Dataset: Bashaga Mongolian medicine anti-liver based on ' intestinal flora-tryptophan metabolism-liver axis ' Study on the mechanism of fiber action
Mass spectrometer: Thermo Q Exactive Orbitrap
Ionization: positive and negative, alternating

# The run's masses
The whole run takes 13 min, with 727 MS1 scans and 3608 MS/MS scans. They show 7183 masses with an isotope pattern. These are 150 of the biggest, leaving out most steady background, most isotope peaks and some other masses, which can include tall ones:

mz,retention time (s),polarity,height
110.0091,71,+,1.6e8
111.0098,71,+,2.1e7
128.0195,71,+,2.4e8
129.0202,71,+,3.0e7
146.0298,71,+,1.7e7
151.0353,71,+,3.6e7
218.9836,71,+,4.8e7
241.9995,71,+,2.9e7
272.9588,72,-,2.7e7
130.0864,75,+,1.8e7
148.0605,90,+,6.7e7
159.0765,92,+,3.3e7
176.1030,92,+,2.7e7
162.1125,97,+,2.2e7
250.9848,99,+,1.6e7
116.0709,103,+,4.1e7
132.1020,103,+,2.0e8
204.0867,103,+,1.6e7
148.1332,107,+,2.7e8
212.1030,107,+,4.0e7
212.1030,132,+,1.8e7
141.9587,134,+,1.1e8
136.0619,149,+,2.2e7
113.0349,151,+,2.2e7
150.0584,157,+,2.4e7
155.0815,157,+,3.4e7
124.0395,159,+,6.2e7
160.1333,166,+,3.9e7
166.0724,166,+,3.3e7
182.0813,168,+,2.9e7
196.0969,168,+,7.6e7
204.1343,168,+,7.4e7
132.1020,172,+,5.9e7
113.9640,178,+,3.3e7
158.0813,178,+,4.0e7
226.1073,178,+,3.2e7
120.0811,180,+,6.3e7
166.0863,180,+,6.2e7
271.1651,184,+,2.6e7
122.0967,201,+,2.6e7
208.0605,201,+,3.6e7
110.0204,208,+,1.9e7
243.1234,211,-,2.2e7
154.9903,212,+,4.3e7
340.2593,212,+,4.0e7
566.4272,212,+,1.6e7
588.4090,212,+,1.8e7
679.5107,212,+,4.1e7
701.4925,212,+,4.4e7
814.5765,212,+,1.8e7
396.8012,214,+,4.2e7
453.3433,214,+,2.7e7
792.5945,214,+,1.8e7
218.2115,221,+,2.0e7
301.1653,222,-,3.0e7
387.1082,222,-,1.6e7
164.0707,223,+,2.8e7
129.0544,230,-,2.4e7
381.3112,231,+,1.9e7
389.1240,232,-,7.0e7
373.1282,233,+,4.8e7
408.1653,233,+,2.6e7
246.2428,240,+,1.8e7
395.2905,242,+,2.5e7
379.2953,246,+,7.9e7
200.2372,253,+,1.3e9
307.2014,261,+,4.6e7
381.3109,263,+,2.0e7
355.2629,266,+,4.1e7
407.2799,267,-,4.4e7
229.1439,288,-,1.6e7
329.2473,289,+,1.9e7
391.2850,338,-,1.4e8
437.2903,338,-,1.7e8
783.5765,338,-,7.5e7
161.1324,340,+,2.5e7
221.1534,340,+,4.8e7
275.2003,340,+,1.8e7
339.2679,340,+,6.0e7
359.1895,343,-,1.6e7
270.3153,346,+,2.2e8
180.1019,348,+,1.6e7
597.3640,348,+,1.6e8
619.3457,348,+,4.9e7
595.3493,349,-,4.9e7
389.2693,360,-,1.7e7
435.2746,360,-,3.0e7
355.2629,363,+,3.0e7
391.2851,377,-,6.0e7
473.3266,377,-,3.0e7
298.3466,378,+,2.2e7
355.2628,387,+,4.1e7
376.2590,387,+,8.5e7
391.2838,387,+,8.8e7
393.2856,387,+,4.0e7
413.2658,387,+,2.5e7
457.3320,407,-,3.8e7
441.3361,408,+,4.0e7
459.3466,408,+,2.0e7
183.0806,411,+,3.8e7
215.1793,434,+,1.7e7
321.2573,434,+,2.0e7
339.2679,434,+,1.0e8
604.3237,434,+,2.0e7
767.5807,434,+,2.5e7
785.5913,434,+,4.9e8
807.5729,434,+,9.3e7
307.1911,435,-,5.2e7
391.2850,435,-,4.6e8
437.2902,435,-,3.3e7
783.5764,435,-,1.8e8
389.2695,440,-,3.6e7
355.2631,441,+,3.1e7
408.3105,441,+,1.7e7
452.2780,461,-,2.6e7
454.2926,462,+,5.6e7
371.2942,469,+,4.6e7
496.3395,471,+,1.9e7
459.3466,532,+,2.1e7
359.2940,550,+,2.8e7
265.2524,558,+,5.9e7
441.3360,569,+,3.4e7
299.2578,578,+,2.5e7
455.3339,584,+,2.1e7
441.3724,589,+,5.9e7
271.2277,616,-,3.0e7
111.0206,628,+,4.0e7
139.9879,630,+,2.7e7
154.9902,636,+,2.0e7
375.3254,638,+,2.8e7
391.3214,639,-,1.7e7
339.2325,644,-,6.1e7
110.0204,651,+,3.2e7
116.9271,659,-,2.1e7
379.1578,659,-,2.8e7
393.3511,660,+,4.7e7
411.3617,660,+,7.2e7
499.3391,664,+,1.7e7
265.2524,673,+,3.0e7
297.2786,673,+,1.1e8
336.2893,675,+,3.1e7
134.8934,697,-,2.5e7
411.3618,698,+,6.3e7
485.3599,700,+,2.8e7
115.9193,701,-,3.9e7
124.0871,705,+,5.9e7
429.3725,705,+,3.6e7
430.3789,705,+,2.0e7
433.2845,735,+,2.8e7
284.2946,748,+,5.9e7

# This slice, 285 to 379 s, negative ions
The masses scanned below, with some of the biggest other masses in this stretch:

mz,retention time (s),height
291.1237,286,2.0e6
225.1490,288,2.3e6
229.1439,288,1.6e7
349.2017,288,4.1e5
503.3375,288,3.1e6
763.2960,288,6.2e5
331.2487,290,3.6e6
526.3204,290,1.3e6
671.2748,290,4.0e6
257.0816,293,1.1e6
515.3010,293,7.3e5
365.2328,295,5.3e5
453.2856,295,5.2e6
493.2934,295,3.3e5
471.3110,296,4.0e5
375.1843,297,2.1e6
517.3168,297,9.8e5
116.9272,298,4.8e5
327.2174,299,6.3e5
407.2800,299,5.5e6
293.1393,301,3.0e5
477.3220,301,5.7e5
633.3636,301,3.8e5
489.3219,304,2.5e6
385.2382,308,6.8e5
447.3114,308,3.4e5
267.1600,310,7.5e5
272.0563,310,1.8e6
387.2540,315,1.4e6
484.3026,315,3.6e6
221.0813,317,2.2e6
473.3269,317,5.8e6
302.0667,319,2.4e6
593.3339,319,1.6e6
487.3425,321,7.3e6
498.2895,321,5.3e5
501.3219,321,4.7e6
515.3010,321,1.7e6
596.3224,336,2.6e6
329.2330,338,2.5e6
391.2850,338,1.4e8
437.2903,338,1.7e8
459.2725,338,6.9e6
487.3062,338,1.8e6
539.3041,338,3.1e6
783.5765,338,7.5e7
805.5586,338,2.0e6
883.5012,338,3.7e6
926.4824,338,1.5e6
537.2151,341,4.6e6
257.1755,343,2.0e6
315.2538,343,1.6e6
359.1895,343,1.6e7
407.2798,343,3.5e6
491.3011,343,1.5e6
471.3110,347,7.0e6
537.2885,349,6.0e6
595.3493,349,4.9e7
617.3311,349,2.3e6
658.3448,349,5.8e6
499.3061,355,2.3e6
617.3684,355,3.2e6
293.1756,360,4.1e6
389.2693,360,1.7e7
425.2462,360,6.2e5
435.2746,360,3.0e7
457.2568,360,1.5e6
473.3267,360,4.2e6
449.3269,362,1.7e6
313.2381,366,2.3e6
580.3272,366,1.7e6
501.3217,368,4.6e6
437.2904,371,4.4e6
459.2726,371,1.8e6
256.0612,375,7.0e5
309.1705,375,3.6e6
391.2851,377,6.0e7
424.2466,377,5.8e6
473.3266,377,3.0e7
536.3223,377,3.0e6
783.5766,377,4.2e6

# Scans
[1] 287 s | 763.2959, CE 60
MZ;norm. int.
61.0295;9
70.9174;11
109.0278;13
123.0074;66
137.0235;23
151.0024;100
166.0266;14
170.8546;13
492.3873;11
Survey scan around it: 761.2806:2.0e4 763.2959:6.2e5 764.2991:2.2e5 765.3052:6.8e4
By mass alone: 166.0266 C6H4N3O3-, 61.0295 C2H5O2-. No formula scored well. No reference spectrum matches.

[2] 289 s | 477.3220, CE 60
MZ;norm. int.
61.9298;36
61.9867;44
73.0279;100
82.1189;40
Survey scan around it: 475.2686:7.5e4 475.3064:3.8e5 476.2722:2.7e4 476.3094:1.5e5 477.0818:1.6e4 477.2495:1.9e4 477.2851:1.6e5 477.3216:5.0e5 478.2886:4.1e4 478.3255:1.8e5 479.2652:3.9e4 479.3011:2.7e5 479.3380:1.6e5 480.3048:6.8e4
Ion formula probably C28H45O6-. Much of the strong signal is not assigned to this ion.

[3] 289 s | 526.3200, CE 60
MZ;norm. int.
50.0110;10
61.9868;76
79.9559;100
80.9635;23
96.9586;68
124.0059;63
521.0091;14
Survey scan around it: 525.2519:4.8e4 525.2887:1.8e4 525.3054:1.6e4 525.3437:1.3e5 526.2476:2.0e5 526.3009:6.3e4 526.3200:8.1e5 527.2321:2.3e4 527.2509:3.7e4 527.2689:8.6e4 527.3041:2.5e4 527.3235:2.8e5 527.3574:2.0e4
Ion formula probably C28H48NO6S-.

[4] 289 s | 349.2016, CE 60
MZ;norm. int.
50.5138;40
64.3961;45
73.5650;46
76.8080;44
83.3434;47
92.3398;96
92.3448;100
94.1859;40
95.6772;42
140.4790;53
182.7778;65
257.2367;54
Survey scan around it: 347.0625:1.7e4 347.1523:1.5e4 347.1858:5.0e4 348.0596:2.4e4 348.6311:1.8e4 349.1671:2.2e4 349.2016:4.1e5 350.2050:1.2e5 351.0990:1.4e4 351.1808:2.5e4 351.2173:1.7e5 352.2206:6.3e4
Ion formula probably C20H29O5-. This scan alone may not settle the call. Much of the strong signal is not assigned to this ion.

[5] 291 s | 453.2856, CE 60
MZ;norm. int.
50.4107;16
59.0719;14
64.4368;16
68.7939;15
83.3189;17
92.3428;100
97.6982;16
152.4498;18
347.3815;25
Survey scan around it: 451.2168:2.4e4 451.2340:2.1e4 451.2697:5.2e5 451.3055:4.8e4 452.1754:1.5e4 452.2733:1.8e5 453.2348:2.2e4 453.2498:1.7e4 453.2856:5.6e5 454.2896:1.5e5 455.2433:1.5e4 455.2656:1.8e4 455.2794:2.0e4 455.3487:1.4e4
Ion formula probably C25H41O7-. This scan alone may not settle the call. Much of the strong signal is not assigned to this ion.

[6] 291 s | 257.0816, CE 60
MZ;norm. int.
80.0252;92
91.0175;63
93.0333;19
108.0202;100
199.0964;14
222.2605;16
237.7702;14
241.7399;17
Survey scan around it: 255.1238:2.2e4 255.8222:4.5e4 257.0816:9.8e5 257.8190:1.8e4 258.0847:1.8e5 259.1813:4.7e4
Ion formula probably C15H13O4-. Much of the strong signal is not assigned to this ion.

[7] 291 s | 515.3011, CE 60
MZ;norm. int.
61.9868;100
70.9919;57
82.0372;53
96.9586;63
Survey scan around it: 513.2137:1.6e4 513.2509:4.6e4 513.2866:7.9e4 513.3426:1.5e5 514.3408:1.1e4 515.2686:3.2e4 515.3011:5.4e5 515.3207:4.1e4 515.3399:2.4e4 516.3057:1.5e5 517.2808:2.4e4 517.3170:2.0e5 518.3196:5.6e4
Ion formula probably C30H43O7-. This scan alone may not settle the call. Much of the strong signal is not assigned to this ion.

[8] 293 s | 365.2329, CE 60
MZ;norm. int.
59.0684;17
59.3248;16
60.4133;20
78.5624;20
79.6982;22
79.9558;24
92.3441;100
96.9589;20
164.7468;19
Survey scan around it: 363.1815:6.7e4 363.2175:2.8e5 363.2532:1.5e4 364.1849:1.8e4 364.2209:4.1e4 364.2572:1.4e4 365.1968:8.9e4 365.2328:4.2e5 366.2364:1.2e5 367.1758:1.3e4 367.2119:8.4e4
Ion formula probably C21H33O5-. Much of the strong signal is not assigned to this ion.

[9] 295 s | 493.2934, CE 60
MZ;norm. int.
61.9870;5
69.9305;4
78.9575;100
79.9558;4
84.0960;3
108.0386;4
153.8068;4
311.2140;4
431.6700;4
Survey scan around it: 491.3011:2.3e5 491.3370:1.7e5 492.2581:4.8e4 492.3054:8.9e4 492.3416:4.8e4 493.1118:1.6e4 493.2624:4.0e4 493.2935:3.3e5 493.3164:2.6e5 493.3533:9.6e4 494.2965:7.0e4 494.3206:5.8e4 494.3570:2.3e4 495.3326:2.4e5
Ion formula probably C24H46O8P-. Much of the strong signal is not assigned to this ion. The spectrum may be mixed.

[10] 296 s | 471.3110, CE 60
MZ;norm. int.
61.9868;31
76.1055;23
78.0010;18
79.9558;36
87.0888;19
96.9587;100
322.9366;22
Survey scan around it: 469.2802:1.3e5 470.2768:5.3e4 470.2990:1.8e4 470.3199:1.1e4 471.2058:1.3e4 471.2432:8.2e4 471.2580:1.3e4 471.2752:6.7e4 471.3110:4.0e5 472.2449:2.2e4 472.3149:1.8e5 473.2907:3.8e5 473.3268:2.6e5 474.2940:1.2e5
Ion formula probably C29H43O5-. Another ion of the same compound would help confirm this. Much of the strong signal is not assigned to this ion.

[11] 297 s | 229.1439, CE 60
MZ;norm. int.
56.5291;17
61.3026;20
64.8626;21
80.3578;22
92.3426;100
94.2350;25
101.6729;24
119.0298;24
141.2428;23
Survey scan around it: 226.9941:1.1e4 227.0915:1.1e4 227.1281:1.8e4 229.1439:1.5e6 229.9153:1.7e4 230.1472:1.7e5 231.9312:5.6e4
Ion formula probably C12H21O4-. This scan alone may not settle the call. Much of the strong signal is not assigned to this ion.

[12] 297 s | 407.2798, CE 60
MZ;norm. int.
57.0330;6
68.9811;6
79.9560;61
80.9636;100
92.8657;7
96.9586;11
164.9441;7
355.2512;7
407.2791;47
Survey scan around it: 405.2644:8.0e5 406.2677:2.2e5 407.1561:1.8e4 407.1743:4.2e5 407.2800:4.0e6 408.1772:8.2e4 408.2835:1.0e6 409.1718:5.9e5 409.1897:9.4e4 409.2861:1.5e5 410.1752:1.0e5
Ion formula probably C24H39O5-. This scan alone may not settle the call. Much of the strong signal is not assigned to this ion.

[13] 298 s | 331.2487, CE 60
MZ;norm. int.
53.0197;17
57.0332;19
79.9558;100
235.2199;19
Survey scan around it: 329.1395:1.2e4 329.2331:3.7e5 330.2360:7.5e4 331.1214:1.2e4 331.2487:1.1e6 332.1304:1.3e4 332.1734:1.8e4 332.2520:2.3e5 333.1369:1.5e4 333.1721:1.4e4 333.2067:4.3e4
Composition C18H35O5-; not identified further. This scan alone may not settle the call. Much of the strong signal is not assigned to this ion.

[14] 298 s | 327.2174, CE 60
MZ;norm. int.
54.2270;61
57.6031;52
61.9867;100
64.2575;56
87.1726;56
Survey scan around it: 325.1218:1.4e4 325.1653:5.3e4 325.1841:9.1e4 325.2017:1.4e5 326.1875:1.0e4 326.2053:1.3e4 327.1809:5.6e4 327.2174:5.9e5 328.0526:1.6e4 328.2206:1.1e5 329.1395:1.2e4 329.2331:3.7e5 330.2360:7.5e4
Ion formula probably C18H31O5-. This scan alone may not settle the call. Much of the strong signal is not assigned to this ion.

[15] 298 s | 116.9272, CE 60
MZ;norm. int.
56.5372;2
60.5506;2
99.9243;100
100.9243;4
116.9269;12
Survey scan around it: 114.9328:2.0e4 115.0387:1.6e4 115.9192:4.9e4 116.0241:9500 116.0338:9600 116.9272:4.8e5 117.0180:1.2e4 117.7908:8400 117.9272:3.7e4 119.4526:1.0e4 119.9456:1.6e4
Likely inorganic or metal-containing ion. This scan alone may not settle the call.

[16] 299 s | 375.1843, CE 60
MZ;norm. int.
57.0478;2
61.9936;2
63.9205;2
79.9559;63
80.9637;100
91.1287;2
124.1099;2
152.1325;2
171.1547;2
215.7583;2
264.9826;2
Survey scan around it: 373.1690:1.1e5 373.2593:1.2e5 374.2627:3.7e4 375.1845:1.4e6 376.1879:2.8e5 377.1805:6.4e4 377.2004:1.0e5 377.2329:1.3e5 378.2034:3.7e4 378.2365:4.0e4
Ion formula probably C18H31O6S-. This scan alone may not settle the call. Much of the strong signal is not assigned to this ion.

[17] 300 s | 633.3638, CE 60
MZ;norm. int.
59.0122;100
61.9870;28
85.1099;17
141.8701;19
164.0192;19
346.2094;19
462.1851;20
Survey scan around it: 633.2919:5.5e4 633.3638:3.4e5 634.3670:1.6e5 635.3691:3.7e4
Ion formula probably C35H53O10-. This scan alone may not settle the call. Much of the strong signal is not assigned to this ion.

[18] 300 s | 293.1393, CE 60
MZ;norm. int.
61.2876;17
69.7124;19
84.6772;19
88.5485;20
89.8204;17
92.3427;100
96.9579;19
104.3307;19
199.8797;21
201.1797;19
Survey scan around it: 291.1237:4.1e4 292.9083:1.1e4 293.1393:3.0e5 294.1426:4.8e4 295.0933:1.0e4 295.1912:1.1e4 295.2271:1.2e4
Ion formula probably C16H21O5-. Much of the strong signal is not assigned to this ion.

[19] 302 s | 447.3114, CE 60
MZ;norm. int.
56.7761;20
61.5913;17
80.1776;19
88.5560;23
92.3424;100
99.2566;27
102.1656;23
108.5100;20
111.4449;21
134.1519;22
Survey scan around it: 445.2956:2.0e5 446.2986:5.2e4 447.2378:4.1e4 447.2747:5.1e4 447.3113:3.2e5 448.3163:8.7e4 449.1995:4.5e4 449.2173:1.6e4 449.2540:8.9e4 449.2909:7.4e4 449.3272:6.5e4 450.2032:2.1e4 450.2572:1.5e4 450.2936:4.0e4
Ion formula probably C27H43O5-. Another ion of the same compound would help confirm this. Much of the strong signal is not assigned to this ion.

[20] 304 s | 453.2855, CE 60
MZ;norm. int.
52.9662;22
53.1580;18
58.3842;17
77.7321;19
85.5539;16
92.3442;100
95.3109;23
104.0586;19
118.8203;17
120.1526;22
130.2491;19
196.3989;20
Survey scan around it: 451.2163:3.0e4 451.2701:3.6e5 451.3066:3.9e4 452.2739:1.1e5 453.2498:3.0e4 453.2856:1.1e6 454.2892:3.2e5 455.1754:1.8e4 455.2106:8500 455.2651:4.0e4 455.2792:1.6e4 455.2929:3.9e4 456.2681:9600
Ion formula probably C25H41O7-. Much of the strong signal is not assigned to this ion.

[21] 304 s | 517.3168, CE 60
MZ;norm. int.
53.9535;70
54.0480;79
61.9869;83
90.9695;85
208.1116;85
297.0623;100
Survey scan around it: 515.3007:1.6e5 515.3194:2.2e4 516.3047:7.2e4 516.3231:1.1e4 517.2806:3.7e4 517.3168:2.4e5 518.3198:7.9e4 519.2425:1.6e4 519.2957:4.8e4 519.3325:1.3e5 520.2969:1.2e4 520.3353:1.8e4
Ion formula probably C30H45O7-. This scan alone may not settle the call. Much of the strong signal is not assigned to this ion.

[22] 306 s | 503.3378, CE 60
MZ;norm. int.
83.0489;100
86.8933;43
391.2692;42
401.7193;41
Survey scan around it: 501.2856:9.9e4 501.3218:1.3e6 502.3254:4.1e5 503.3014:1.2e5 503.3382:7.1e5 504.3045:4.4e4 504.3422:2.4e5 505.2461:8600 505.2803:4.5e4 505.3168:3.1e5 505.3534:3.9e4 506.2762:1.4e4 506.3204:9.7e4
Ion formula probably C30H47O6-. Much of the strong signal is not assigned to this ion.

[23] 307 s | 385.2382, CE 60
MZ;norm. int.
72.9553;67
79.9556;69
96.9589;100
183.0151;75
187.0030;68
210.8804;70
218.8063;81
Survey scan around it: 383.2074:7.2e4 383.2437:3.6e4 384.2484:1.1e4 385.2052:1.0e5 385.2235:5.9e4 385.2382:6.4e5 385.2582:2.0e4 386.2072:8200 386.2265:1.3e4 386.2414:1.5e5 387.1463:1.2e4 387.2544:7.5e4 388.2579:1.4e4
Ion formula probably C24H33O4-. Much of the strong signal is not assigned to this ion.

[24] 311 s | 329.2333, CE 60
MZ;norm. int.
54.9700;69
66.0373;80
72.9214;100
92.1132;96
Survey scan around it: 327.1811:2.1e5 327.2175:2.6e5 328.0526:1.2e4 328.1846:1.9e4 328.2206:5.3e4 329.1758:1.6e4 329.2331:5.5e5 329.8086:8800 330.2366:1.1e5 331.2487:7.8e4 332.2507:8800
Ion formula probably C18H33O5-. Much of the strong signal is not assigned to this ion.

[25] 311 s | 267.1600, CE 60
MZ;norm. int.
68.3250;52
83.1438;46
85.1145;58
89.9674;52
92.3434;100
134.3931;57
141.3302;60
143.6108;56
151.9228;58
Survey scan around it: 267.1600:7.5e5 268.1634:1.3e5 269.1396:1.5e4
Ion formula probably C15H23O4-. Much of the strong signal is not assigned to this ion.

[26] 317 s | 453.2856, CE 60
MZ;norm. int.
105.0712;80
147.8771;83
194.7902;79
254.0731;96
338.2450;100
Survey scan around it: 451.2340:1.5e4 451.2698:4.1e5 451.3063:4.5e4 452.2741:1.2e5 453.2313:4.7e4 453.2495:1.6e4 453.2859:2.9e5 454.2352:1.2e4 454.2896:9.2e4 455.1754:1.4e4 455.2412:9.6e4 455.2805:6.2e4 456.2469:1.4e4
Ion formula probably C25H41O7-. Much of the strong signal is not assigned to this ion.

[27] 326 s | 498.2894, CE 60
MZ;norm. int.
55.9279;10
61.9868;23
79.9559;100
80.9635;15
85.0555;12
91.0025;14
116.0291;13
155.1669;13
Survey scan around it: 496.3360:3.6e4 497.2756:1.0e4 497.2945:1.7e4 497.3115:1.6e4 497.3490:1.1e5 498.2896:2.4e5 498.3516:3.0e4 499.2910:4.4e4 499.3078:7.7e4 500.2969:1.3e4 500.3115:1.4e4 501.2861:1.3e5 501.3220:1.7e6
Composition C26H44NO6S-; not identified further.

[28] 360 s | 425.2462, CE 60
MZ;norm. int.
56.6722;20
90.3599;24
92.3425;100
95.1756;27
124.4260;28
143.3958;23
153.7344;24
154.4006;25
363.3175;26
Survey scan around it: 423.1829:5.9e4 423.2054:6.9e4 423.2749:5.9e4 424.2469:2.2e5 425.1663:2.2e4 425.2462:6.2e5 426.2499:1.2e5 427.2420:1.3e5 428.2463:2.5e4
Ion formula probably C24H38ClO4-. Another ion of the same compound would help confirm this. Much of the strong signal is not assigned to this ion.

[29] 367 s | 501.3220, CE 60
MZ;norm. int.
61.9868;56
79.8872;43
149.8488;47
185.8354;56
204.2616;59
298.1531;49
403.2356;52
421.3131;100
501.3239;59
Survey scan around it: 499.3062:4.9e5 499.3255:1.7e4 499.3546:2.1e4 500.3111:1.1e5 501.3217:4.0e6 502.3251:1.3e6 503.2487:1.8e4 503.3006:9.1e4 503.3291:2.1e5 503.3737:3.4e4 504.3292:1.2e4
Ion formula probably C30H45O6-. Much of the strong signal is not assigned to this ion.

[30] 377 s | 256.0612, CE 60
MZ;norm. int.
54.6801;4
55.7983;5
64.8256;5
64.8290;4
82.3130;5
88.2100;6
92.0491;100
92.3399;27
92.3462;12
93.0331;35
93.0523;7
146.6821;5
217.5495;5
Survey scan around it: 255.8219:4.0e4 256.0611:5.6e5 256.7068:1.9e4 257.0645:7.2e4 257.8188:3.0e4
Ion formula probably C14H10NO4-.

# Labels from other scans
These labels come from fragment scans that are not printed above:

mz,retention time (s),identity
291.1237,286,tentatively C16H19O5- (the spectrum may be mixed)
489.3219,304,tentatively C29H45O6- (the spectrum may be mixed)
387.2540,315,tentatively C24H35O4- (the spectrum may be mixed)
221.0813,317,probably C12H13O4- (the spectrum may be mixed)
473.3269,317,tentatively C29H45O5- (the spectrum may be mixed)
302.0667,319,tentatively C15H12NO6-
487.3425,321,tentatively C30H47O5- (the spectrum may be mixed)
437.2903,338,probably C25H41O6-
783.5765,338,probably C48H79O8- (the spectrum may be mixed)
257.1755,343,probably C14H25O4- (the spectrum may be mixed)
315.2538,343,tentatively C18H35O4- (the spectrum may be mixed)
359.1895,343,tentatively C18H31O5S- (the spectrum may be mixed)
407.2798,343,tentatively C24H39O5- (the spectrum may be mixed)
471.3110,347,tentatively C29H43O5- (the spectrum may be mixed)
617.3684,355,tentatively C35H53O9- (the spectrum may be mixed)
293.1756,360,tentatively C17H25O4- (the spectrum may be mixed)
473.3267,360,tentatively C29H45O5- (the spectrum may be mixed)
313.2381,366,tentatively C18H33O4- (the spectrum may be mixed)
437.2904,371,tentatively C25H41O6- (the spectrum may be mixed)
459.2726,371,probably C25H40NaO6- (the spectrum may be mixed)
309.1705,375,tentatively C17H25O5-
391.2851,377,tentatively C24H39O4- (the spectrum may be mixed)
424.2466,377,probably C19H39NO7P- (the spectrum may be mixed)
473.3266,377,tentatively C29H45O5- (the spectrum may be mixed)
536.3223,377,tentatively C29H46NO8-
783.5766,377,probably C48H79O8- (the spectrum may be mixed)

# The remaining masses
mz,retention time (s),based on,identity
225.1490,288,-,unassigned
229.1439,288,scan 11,tentatively C12H21O4- (the spectrum may be mixed)
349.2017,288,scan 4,tentatively C20H29O5- (the spectrum may be mixed)
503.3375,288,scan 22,tentatively C30H47O6- (the spectrum may be mixed)
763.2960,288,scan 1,unassigned
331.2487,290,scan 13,probably C18H35O5- (the spectrum may be mixed)
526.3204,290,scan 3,tentatively C28H48NO6S-
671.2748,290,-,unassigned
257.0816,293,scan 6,tentatively C15H13O4- (the spectrum may be mixed)
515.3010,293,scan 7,tentatively C30H43O7- (the spectrum may be mixed)
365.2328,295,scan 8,tentatively C21H33O5- (the spectrum may be mixed)
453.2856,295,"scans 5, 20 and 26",tentatively C25H41O7- (the spectrum may be mixed)
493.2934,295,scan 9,tentatively C24H46O8P- (the spectrum may be mixed)
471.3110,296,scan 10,tentatively C29H43O5- (the spectrum may be mixed)
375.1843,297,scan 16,tentatively C18H31O6S- (the spectrum may be mixed)
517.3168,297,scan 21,tentatively C30H45O7- (the spectrum may be mixed)
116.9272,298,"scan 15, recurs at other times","probably an inorganic or metal-containing ion (perhaps background, or a peak's tail)"
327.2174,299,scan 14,tentatively C18H31O5- (the spectrum may be mixed)
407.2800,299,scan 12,tentatively C24H39O5- (the spectrum may be mixed)
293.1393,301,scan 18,tentatively C16H21O5- (the spectrum may be mixed)
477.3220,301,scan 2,tentatively C28H45O6- (the spectrum may be mixed)
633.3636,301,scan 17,tentatively C35H53O10- (the spectrum may be mixed)
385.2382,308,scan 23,tentatively C24H33O4- (the spectrum may be mixed)
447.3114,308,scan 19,tentatively C27H43O5- (the spectrum may be mixed)
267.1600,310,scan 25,tentatively C15H23O4- (the spectrum may be mixed)
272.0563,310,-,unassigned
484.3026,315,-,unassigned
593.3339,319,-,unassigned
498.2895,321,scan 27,probably C26H44NO6S-
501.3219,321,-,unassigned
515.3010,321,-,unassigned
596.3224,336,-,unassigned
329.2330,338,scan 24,tentatively C18H33O5- (the spectrum may be mixed)
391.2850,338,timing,probably [M-H]- of the molecule that gives 437.2903 (C24H40O4)
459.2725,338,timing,probably [M-H+HCOONa]- of the molecule that gives 437.2903 (C24H40O4)
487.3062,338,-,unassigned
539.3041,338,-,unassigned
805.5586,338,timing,probably [2M+Na-2H]- of the molecule that gives 437.2903 (C24H40O4)
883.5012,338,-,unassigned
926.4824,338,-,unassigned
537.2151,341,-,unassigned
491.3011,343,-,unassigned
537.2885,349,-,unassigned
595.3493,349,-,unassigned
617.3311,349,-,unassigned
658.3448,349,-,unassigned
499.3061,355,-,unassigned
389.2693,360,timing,probably [M-H]- of the molecule that gives 425.2462 (tentatively C24H38O4)
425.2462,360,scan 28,"tentatively C24H38ClO4- (the spectrum may be mixed), which with 389.2693, 435.2746 and 457.2568 fits [M+Cl]- of C24H38O4"
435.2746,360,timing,probably [M+HCOO]- of the molecule that gives 425.2462 (tentatively C24H38O4)
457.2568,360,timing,probably [M-H+HCOONa]- of the molecule that gives 425.2462 (tentatively C24H38O4)
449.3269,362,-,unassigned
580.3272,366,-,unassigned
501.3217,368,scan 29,tentatively C30H45O6- (the spectrum may be mixed)
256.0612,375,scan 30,tentatively C14H10NO4-

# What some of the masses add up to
- At 338 s, 4 masses probably come from one molecule, C24H40O4: 437.2903 [M+HCOO]-, 391.2850 [M-H]-, 459.2725 [M-H+HCOONa]- and 805.5586 [2M+Na-2H]-.
- At 360 s, 4 masses probably come from one molecule, C24H38O4: 425.2462 [M+Cl]-, 389.2693 [M-H]-, 435.2746 [M+HCOO]- and 457.2568 [M-H+HCOONa]-.